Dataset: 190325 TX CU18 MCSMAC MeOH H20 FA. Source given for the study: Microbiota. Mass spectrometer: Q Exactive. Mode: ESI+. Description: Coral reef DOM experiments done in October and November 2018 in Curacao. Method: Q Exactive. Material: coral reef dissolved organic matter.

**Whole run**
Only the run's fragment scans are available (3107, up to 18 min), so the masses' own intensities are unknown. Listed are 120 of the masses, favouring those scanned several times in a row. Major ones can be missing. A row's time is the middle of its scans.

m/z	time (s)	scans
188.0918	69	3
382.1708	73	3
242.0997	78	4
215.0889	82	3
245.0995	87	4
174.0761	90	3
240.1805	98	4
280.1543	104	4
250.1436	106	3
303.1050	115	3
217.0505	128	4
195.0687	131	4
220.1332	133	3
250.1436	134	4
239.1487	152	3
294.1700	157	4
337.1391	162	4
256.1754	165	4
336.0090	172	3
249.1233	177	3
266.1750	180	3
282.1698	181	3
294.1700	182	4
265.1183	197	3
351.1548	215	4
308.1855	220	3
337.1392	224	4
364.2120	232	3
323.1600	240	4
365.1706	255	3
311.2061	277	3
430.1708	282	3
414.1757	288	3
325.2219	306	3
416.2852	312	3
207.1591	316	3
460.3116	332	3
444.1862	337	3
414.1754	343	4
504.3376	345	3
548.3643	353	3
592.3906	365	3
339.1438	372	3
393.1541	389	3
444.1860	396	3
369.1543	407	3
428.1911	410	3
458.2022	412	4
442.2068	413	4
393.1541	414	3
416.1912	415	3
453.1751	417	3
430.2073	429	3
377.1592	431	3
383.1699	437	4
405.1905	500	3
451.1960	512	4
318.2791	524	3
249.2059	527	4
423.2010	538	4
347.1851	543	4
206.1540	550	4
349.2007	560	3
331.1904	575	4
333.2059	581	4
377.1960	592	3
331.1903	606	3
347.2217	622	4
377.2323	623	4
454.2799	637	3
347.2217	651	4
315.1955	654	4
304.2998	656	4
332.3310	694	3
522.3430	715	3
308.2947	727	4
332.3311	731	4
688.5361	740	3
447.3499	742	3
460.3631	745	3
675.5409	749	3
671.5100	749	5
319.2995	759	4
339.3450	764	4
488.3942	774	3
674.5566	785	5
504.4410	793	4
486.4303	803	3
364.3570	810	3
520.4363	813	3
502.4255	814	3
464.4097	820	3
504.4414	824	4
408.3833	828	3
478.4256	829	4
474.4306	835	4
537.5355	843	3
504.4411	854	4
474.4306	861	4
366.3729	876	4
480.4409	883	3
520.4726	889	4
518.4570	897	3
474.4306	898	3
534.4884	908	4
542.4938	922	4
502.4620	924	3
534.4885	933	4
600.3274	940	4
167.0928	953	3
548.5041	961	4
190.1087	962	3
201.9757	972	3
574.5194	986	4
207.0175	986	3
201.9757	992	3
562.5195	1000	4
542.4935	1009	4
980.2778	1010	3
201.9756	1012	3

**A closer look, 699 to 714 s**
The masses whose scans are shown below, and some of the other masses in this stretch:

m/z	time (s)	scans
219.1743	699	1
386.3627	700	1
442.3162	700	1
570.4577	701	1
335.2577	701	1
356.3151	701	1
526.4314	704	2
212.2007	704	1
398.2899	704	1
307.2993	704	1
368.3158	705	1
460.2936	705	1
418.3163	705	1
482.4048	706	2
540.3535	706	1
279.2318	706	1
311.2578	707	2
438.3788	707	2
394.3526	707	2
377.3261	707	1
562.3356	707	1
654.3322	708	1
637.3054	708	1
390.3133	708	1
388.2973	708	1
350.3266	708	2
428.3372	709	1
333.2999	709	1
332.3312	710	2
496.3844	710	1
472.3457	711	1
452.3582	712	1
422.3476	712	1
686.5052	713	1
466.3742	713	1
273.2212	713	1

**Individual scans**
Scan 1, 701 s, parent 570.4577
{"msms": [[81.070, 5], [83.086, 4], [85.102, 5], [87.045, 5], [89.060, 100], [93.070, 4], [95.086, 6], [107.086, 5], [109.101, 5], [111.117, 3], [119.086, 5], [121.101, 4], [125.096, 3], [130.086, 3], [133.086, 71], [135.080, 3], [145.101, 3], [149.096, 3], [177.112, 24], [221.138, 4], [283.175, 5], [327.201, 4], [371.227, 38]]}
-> Ion C29H64NO9+, likely [M+NH4]+ of C29H60O9; structure open. Confidence 0.93.
Annotated peaks: 81.070 C6H9+; 85.102 C6H13+; 87.045 C4H7O2+; 89.060 C4H9O2+; 95.086 C7H11+; 107.086 C8H11+; 109.101 C8H13+; 119.086 C9H11+; 121.101 C9H13+; 133.086 C6H13O3+; 177.112 C8H17O4+; 371.227 C16H35O9+

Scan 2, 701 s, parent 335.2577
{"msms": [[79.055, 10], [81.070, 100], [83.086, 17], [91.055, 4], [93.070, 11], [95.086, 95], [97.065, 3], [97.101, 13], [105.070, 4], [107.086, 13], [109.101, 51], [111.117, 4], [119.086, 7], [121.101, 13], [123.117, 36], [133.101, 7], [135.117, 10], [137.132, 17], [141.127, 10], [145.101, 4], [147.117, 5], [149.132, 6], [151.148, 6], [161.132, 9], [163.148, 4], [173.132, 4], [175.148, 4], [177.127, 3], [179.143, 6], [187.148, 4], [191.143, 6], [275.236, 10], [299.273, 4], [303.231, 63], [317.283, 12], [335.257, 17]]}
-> Composition C21H35O3+; not identified further. Confidence 1.00.
Annotated peaks: 79.055 C6H7+; 81.070 C6H9+; 83.086 C6H11+; 91.055 C7H7+; 93.070 C7H9+; 95.086 C7H11+; 97.101 C7H13+; 105.070 C8H9+; 107.086 C8H11+; 109.101 C8H13+; 111.117 C8H15+; 119.086 C9H11+; 121.101 C9H13+; 123.117 C9H15+; 133.101 C10H13+; 135.117 C10H15+; 137.132 C10H17+; 141.127 C9H17O+; 147.117 C11H15+; 149.132 C11H17+; 151.148 C11H19+; 161.132 C12H17+; 163.148 C12H19+; 173.132 C13H17+; 179.143 C12H19O+; 187.148 C14H19+; 191.143 C13H19O+; 335.257 precursor

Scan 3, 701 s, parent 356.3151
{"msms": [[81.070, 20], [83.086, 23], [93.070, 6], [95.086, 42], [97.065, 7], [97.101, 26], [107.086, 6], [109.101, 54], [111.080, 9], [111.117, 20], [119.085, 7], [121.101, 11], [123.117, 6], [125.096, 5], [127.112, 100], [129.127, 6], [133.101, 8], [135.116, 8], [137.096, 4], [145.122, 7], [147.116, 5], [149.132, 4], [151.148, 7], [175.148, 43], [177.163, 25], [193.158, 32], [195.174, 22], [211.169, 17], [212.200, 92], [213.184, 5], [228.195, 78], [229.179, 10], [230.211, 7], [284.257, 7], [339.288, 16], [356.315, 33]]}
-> Composition C21H42NO3+; not identified further. Confidence 0.94.
Annotated peaks: 81.070 C6H9+; 83.086 C6H11+; 93.070 C7H9+; 95.086 C7H11+; 97.065 C6H9O+; 97.101 C7H13+; 107.086 C8H11+; 109.101 C8H13+; 111.080 C7H11O+; 111.117 C8H15+; 119.085 C9H11+; 121.101 C9H13+; 123.117 C9H15+; 125.096 C8H13O+; 127.112 C8H15O+; 129.127 C8H17O+; 133.101 C10H13+; 135.116 C10H15+; 137.096 C9H13O+; 145.122 C8H17O2+; 147.116 C11H15+; 149.132 C11H17+; 151.148 C11H19+; 175.148 C13H19+; 177.163 C13H21+; 193.158 C13H21O+; 195.174 C13H23O+; 211.169 C13H23O2+; 356.315 precursor

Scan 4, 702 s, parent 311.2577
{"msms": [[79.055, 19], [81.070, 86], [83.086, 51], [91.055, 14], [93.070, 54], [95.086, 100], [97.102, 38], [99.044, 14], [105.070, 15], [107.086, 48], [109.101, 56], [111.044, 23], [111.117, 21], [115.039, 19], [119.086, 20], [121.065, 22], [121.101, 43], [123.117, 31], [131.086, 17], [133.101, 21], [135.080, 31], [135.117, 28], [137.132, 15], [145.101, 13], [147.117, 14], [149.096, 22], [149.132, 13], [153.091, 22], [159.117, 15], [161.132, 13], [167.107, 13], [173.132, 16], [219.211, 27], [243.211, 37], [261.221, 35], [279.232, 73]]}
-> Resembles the [M+H]+ spectrum of FA 20:2 (m/z 309.2788); the precursor differs by +O -CH2. Formula C19H34O3, [M+H]+. The formula is firmer than the structure.
Annotated peaks: 79.055 C6H7+; 81.070 C6H9+; 83.086 C6H11+; 91.055 C7H7+; 93.070 C7H9+; 95.086 C7H11+; 97.102 C7H13+; 99.044 C5H7O2+; 105.070 C8H9+; 107.086 C8H11+; 109.101 C8H13+; 111.044 C6H7O2+; 111.117 C8H15+; 119.086 C9H11+; 121.065 C8H9O+; 121.101 C9H13+; 123.117 C9H15+; 133.101 C10H13+; 135.080 C9H11O+; 135.117 C10H15+; 137.132 C10H17+; 147.117 C11H15+; 149.096 C10H13O+; 149.132 C11H17+; 153.091 C9H13O2+; 161.132 C12H17+

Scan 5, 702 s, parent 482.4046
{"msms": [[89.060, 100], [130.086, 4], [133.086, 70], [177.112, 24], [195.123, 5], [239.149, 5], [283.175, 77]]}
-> Ion C25H56NO7+, likely [M+NH4]+ of C25H52O7; structure open. Confidence 0.89. Class: Organooxygen compounds.
Structure candidates for C25H52O7 [M+NH4]+, most likely first: CCCCCCCCCCCCCOCCOCCOCCOCCOCCOCCO, p=27%; CCCCCCCCCCCC(C)OCCOCCOCCOCCOCCOCCO (in silico), p=8%; none of these, p=65%
Annotated peaks: 195.123 C8H19O5+; 239.149 C10H23O6+

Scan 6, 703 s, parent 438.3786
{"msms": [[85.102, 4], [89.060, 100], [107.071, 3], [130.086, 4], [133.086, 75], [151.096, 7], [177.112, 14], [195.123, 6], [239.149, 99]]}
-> Ion C23H52NO6+, likely [M+NH4]+ of C23H48O6; structure open. Confidence 0.89. Class: Organooxygen compounds.
Structure candidates for C23H48O6 [M+NH4]+, most likely first: 2-[2-[2-[2-(2-tridecoxyethoxy)ethoxy]ethoxy]ethoxy]ethanol, CCCCCCCCCCCCCOCCOCCOCCOCCOCCO, p=20%; CCCCCCCCCCCC(C)OCCOCCOCCOCCOCCO (in silico), p=11%; none of these, p=69%
Annotated peaks: 151.096 C6H15O4+; 195.123 C8H19O5+; 239.149 C10H23O6+

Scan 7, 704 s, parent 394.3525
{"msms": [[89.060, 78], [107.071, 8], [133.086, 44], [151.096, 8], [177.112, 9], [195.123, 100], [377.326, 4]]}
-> Ion C21H48NO5+, likely [M+NH4]+ of C21H44O5; structure open. Confidence 0.98. Class: Organooxygen compounds.
Structure candidates for C21H44O5 [M+NH4]+, most likely first: 2-[2-[2-(2-tridecoxyethoxy)ethoxy]ethoxy]ethanol, CCCCCCCCCCCCCOCCOCCOCCOCCO, p=9%; 2-[2-[2-(2-tridecan-7-yloxyethoxy)ethoxy]ethoxy]ethanol, CCCCCCC(CCCCCC)OCCOCCOCCOCCO, p=6%; CCCCCCCCCCCC(C)OCCOCCOCCOCCO (in silico), p=4%; none of these, p=81%
Annotated peaks: 107.071 C4H11O3+; 151.096 C6H15O4+; 195.123 C8H19O5+

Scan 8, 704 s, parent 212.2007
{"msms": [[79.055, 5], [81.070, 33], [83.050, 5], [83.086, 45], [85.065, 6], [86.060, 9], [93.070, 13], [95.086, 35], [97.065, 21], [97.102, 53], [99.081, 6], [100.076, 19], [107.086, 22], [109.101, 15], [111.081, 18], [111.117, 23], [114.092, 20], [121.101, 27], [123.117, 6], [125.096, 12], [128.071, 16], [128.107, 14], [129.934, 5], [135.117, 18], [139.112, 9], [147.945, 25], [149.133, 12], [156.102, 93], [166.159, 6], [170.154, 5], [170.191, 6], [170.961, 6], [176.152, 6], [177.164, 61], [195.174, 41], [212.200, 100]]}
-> Composition C13H26NO+; not identified further. Confidence 0.92.
Annotated peaks: 79.055 C6H7+; 81.070 C6H9+; 83.050 C5H7O+; 83.086 C6H11+; 85.065 C5H9O+; 86.060 C4H8NO+; 93.070 C7H9+; 95.086 C7H11+; 97.065 C6H9O+; 97.102 C7H13+; 99.081 C6H11O+; 100.076 C5H10NO+; 107.086 C8H11+; 109.101 C8H13+; 111.081 C7H11O+; 111.117 C8H15+; 114.092 C6H12NO+; 123.117 C9H15+; 125.096 C8H13O+; 128.107 C7H14NO+; 135.117 C10H15+; 139.112 C9H15O+; 149.133 C11H17+; 166.159 C11H20N+; 170.154 C10H20NO+; 170.191 C11H24N+; 177.164 C13H21+; 195.174 C13H23O+; 212.200 precursor

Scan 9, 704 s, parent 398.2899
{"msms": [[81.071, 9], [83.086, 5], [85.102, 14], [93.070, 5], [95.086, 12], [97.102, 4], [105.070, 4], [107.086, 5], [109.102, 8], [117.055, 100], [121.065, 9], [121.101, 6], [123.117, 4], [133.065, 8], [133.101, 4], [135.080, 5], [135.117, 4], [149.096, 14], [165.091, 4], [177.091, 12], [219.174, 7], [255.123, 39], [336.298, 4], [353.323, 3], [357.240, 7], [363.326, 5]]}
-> Ion C22H40NO5+, likely [M+NH4]+ of C22H36O5; structure open. Confidence 0.95.
Annotated peaks: 81.071 C6H9+; 83.086 C6H11+; 85.102 C6H13+; 93.070 C7H9+; 95.086 C7H11+; 105.070 C8H9+; 107.086 C8H11+; 109.102 C8H13+; 117.055 C5H9O3+; 121.065 C8H9O+; 121.101 C9H13+; 133.065 C9H9O+; 135.080 C9H11O+; 149.096 C10H13O+; 177.091 C11H13O2+; 219.174 C15H23O+; 255.123 C13H19O5+

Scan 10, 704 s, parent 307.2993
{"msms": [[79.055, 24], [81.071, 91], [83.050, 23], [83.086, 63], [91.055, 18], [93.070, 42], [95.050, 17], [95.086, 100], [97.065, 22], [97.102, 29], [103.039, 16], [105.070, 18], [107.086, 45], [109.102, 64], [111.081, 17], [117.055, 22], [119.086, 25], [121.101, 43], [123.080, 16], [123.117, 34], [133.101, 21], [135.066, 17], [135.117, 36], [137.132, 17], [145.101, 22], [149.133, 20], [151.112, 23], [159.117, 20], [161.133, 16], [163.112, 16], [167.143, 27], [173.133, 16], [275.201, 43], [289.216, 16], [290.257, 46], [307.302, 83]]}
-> Best ion formula, uncertain: C21H39O+. Confidence 0.81.
Annotated peaks: 79.055 C6H7+; 81.071 C6H9+; 83.050 C5H7O+; 83.086 C6H11+; 91.055 C7H7+; 93.070 C7H9+; 95.050 C6H7O+; 95.086 C7H11+; 97.065 C6H9O+; 97.102 C7H13+; 105.070 C8H9+; 107.086 C8H11+; 109.102 C8H13+; 111.081 C7H11O+; 119.086 C9H11+; 121.101 C9H13+; 123.080 C8H11O+; 123.117 C9H15+; 133.101 C10H13+; 135.117 C10H15+; 137.132 C10H17+; 149.133 C11H17+; 151.112 C10H15O+; 161.133 C12H17+; 167.143 C11H19O+; 307.302 precursor

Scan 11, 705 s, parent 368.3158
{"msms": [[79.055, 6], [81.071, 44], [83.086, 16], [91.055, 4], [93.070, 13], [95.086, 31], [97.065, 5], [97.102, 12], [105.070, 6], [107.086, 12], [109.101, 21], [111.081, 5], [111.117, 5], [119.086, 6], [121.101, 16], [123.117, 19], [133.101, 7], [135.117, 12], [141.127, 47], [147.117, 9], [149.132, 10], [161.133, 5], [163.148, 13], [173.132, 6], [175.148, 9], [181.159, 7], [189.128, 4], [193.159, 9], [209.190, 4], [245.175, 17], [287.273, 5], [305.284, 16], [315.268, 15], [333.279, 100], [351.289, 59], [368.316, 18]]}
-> Composition C22H42NO3+; not identified further. Confidence 1.00.
Annotated peaks: 79.055 C6H7+; 81.071 C6H9+; 83.086 C6H11+; 91.055 C7H7+; 93.070 C7H9+; 95.086 C7H11+; 97.065 C6H9O+; 97.102 C7H13+; 105.070 C8H9+; 107.086 C8H11+; 109.101 C8H13+; 111.081 C7H11O+; 111.117 C8H15+; 119.086 C9H11+; 121.101 C9H13+; 123.117 C9H15+; 133.101 C10H13+; 135.117 C10H15+; 141.127 C9H17O+; 147.117 C11H15+; 149.132 C11H17+; 161.133 C12H17+; 163.148 C12H19+; 173.132 C13H17+; 175.148 C13H19+; 181.159 C12H21O+; 189.128 C13H17O+; 193.159 C13H21O+; 209.190 C14H25O+; 315.268 C22H35O+; 333.279 C22H37O2+; 351.289 C22H39O3+; 368.316 precursor

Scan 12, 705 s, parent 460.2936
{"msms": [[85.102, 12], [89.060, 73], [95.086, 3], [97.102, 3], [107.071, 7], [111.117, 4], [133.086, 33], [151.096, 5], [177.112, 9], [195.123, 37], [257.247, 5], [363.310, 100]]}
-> [M+NH4]+ of C20H42O8S; probably CCCCCCCCCCCCOCCOCCOCCOCCOS(=O)(=O)O or a near isomer. Confidence 0.75. Class: Organic sulfuric acids and derivatives.
Annotated peaks: 85.102 C6H13+; 89.060 C4H9O2+; 107.071 C4H11O3+; 111.117 C8H15+; 133.086 C6H13O3+; 151.096 C6H15O4+; 177.112 C8H17O4+; 195.123 C8H19O5+; 257.247 C16H33O2+; 363.310 C20H43O5+

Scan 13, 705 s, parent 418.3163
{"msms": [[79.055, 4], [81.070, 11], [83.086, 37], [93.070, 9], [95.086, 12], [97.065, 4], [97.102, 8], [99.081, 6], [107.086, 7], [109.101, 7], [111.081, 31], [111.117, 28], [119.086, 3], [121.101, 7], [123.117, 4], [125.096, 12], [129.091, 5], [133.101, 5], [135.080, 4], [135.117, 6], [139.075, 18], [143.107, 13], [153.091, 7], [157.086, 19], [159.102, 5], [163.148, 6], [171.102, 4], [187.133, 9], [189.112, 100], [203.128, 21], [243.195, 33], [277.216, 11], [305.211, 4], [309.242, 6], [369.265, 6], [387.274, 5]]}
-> Ion C22H44NO6+, likely [M+NH4]+ of C22H40O6; structure open. Confidence 0.84.
Annotated peaks: 81.070 C6H9+; 83.086 C6H11+; 93.070 C7H9+; 95.086 C7H11+; 97.102 C7H13+; 99.081 C6H11O+; 107.086 C8H11+; 109.101 C8H13+; 111.081 C7H11O+; 111.117 C8H15+; 121.101 C9H13+; 123.117 C9H15+; 125.096 C8H13O+; 129.091 C7H13O2+; 133.101 C10H13+; 135.080 C9H11O+; 135.117 C10H15+; 139.075 C8H11O2+; 143.107 C8H15O2+; 153.091 C9H13O2+; 157.086 C8H13O3+; 159.102 C8H15O3+; 163.148 C12H19+; 187.133 C10H19O3+; 189.112 C9H17O4+; 203.128 C10H19O4+; 243.195 C14H27O3+; 309.242 C19H33O3+; 369.265 C21H37O5+; 387.274 C21H39O6+

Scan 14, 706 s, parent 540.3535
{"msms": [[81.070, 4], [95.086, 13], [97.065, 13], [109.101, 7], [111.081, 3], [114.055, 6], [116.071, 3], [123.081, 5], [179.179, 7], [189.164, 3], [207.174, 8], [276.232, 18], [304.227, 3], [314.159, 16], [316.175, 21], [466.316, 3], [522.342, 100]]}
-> Tentatively Methyl tumonoate B, CCCCCCCC=C(C)C(O)C(C)C(=O)N1CCCC1C(=O)OC(C(=O)OC(C)C(=O)OC)C(C)CC (C29H49NO8, [M+H]+). Confidence 0.53. Class: Peptidomimetics.
Structure candidates for C29H49NO8 [M+H]+, most likely first: Methyl tumonoate B, CCCCCCCC=C(C)C(O)C(C)C(=O)N1CCCC1C(=O)OC(C(=O)OC(C)C(=O)OC)C(C)CC, p=53%; none of these, p=47%
Annotated peaks: 81.070 C6H9+; 95.086 C7H11+; 97.065 C6H9O+; 109.101 C8H13+; 114.055 C5H8NO2+; 123.081 C8H11O+; 179.179 C13H23+; 207.174 C14H23O+; 276.232 C18H30NO+; 522.342 C29H48NO7+

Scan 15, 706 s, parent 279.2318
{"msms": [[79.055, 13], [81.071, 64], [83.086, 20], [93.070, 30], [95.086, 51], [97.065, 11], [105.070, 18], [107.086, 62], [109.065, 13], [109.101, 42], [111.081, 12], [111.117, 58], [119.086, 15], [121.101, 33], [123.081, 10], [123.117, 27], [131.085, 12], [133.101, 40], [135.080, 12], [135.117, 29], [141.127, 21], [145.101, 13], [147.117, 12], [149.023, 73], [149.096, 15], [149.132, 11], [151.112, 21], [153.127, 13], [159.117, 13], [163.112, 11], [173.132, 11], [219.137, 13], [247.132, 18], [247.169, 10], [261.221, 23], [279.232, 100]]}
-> Composition C18H31O2+; not identified further. Confidence 1.00.
Annotated peaks: 79.055 C6H7+; 81.071 C6H9+; 83.086 C6H11+; 93.070 C7H9+; 95.086 C7H11+; 97.065 C6H9O+; 105.070 C8H9+; 107.086 C8H11+; 109.065 C7H9O+; 109.101 C8H13+; 111.081 C7H11O+; 111.117 C8H15+; 119.086 C9H11+; 121.101 C9H13+; 123.081 C8H11O+; 123.117 C9H15+; 131.085 C10H11+; 133.101 C10H13+; 135.080 C9H11O+; 135.117 C10H15+; 141.127 C9H17O+; 145.101 C11H13+; 147.117 C11H15+; 149.096 C10H13O+; 149.132 C11H17+; 151.112 C10H15O+; 153.127 C10H17O+; 163.112 C11H15O+; 261.221 C18H29O+; 279.232 precursor

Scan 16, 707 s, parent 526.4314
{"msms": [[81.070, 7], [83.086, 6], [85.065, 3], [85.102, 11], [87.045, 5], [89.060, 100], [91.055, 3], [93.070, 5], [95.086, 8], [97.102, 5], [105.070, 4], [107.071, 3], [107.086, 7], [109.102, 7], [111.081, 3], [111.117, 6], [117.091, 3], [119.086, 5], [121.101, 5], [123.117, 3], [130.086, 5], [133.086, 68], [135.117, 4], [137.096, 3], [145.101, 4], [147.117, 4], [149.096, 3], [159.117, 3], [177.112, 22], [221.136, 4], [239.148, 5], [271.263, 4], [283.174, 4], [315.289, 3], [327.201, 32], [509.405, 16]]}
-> Ion C27H60NO8+, likely [M+NH4]+ of C27H56O8; structure open. Confidence 0.93. Class: Organooxygen compounds.
Structure candidates for C27H56O8 [M+NH4]+, most likely first: CCCCCCCCCCCCCOCCOCCOCCOCCOCCOCCOCCO, p=19%; CCCCCCCCCCCC(C)OCCOCCOCCOCCOCCOCCOCCO (in silico), p=10%; none of these, p=71%
Annotated peaks: 81.070 C6H9+; 83.086 C6H11+; 85.102 C6H13+; 87.045 C4H7O2+; 93.070 C7H9+; 95.086 C7H11+; 97.102 C7H13+; 107.086 C8H11+; 109.102 C8H13+; 111.117 C8H15+; 119.086 C9H11+; 121.101 C9H13+; 147.117 C11H15+; 271.263 C17H35O2+; 327.201 C14H31O8+; 509.405 C27H57O8+

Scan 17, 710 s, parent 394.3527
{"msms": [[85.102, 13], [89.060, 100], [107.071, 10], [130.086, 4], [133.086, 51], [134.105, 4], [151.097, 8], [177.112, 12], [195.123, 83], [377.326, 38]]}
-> Ion C21H48NO5+, likely [M+NH4]+ of C21H44O5; structure open. Confidence 0.95. Class: Organooxygen compounds.
Structure candidates for C21H44O5 [M+NH4]+, most likely first: 2-[2-[2-(2-tridecoxyethoxy)ethoxy]ethoxy]ethanol, CCCCCCCCCCCCCOCCOCCOCCOCCO, p=9%; 2-[2-[2-(2-tridecan-7-yloxyethoxy)ethoxy]ethoxy]ethanol, CCCCCCC(CCCCCC)OCCOCCOCCOCCO, p=6%; CCCCCCCCCCCC(C)OCCOCCOCCOCCO (in silico), p=4%; none of these, p=81%
Annotated peaks: 85.102 C6H13+; 107.071 C4H11O3+; 151.097 C6H15O4+; 195.123 C8H19O5+; 377.326 C21H45O5+

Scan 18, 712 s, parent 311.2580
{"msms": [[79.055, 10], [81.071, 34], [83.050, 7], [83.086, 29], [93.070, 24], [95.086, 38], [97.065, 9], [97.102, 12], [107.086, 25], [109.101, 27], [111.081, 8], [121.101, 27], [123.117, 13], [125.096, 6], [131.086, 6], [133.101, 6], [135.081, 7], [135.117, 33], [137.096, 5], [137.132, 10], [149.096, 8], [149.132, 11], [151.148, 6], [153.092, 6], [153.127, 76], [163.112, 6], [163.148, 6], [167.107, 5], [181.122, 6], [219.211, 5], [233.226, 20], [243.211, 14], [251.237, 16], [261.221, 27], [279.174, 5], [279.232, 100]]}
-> Composition C19H35O3+; not identified further. May be an in-source fragment. Confidence 1.00.
Annotated peaks: 79.055 C6H7+; 81.071 C6H9+; 83.050 C5H7O+; 83.086 C6H11+; 93.070 C7H9+; 95.086 C7H11+; 97.065 C6H9O+; 97.102 C7H13+; 107.086 C8H11+; 109.101 C8H13+; 111.081 C7H11O+; 121.101 C9H13+; 123.117 C9H15+; 125.096 C8H13O+; 131.086 C10H11+; 133.101 C10H13+; 135.081 C9H11O+; 135.117 C10H15+; 137.096 C9H13O+; 137.132 C10H17+; 149.096 C10H13O+; 149.132 C11H17+; 151.148 C11H19+; 153.092 C9H13O2+; 153.127 C10H17O+; 163.112 C11H15O+; 163.148 C12H19+; 167.107 C10H15O2+; 181.122 C11H17O2+; 219.211 C16H27+; 233.226 C17H29+; 243.211 C18H27+; 251.237 C17H31O+; 261.221 C18H29O+; 279.232 C18H31O2+

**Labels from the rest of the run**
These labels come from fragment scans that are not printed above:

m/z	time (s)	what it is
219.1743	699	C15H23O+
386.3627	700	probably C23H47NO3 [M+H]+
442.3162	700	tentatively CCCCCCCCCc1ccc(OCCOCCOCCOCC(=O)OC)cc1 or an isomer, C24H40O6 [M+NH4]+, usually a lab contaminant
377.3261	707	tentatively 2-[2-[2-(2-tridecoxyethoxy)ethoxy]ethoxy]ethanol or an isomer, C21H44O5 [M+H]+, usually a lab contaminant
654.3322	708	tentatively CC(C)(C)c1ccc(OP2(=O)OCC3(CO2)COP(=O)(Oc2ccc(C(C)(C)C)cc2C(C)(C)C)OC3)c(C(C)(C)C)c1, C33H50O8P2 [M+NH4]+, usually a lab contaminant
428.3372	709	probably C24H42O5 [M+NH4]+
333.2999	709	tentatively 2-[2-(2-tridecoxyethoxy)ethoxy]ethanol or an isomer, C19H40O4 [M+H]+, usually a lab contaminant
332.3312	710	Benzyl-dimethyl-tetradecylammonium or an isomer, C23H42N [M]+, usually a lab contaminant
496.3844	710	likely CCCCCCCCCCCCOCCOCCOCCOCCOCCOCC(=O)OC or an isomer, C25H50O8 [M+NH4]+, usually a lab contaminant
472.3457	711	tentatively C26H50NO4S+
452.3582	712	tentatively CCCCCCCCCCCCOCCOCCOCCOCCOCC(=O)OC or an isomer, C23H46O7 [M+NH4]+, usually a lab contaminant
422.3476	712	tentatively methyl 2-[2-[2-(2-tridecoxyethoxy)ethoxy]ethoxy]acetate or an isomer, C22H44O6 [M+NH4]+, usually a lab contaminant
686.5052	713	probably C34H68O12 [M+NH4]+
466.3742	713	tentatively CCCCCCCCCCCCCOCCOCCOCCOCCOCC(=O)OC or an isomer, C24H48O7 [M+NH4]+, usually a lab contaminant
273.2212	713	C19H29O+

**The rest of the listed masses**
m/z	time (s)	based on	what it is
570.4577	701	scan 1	probably C29H60O9 [M+NH4]+
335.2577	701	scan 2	C21H35O3+
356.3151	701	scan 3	C21H42NO3+
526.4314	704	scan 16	probably C27H56O8 [M+NH4]+
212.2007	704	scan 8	C13H26NO+
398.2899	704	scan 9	probably C22H36O5 [M+NH4]+
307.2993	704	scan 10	tentatively C21H39O+
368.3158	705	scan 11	C22H42NO3+
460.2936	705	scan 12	likely CCCCCCCCCCCCOCCOCCOCCOCCOS(=O)(=O)O or an isomer, C20H42O8S [M+NH4]+, usually a lab contaminant
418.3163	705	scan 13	probably C22H40O6 [M+NH4]+
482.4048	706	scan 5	probably C25H52O7 [M+NH4]+
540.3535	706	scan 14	tentatively Methyl tumonoate B, C29H49NO8 [M+H]+
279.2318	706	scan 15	C18H31O2+
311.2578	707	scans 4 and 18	probably C19H34O3 [M+H]+
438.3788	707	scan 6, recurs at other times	probably C23H48O6 [M+NH4]+ (perhaps background, or a peak's tail)
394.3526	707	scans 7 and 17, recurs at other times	probably C21H44O5 [M+NH4]+ (perhaps background, or a peak's tail)
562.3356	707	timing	probably [M+Na]+ of the molecule that gives 540.3535 (tentatively Methyl tumonoate B)
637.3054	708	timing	probably [M+H]+ of the molecule that gives 654.3322 (C33H50O8P2), usually a lab contaminant
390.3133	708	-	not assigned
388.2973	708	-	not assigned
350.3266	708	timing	probably [M+NH4]+ of the molecule that gives 333.2999 (tentatively 2-[2-(2-tridecoxyethoxy)ethoxy]ethanol or an isomer), usually a lab contaminant

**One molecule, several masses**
- At 706 s, 2 masses probably come from one molecule, tentatively Methyl tumonoate B (C29H49NO8): 540.3535 [M+H]+ and 562.3356 [M+Na]+.
- At 708 s, 2 masses probably come from one molecule, tentatively CC(C)(C)c1ccc(OP2(=O)OCC3(CO2)COP(=O)(Oc2ccc(C(C)(C)C)cc2C(C)(C)C)OC3)c(C(C)(C)C)c1 (C33H50O8P2), usually a lab contaminant: 654.3322 [M+NH4]+ and 637.3054 [M+H]+.
- At 709 s, 2 masses probably come from one molecule, tentatively 2-[2-(2-tridecoxyethoxy)ethoxy]ethanol or an isomer (C19H40O4), usually a lab contaminant: 333.2999 [M+H]+ and 350.3266 [M+NH4]+.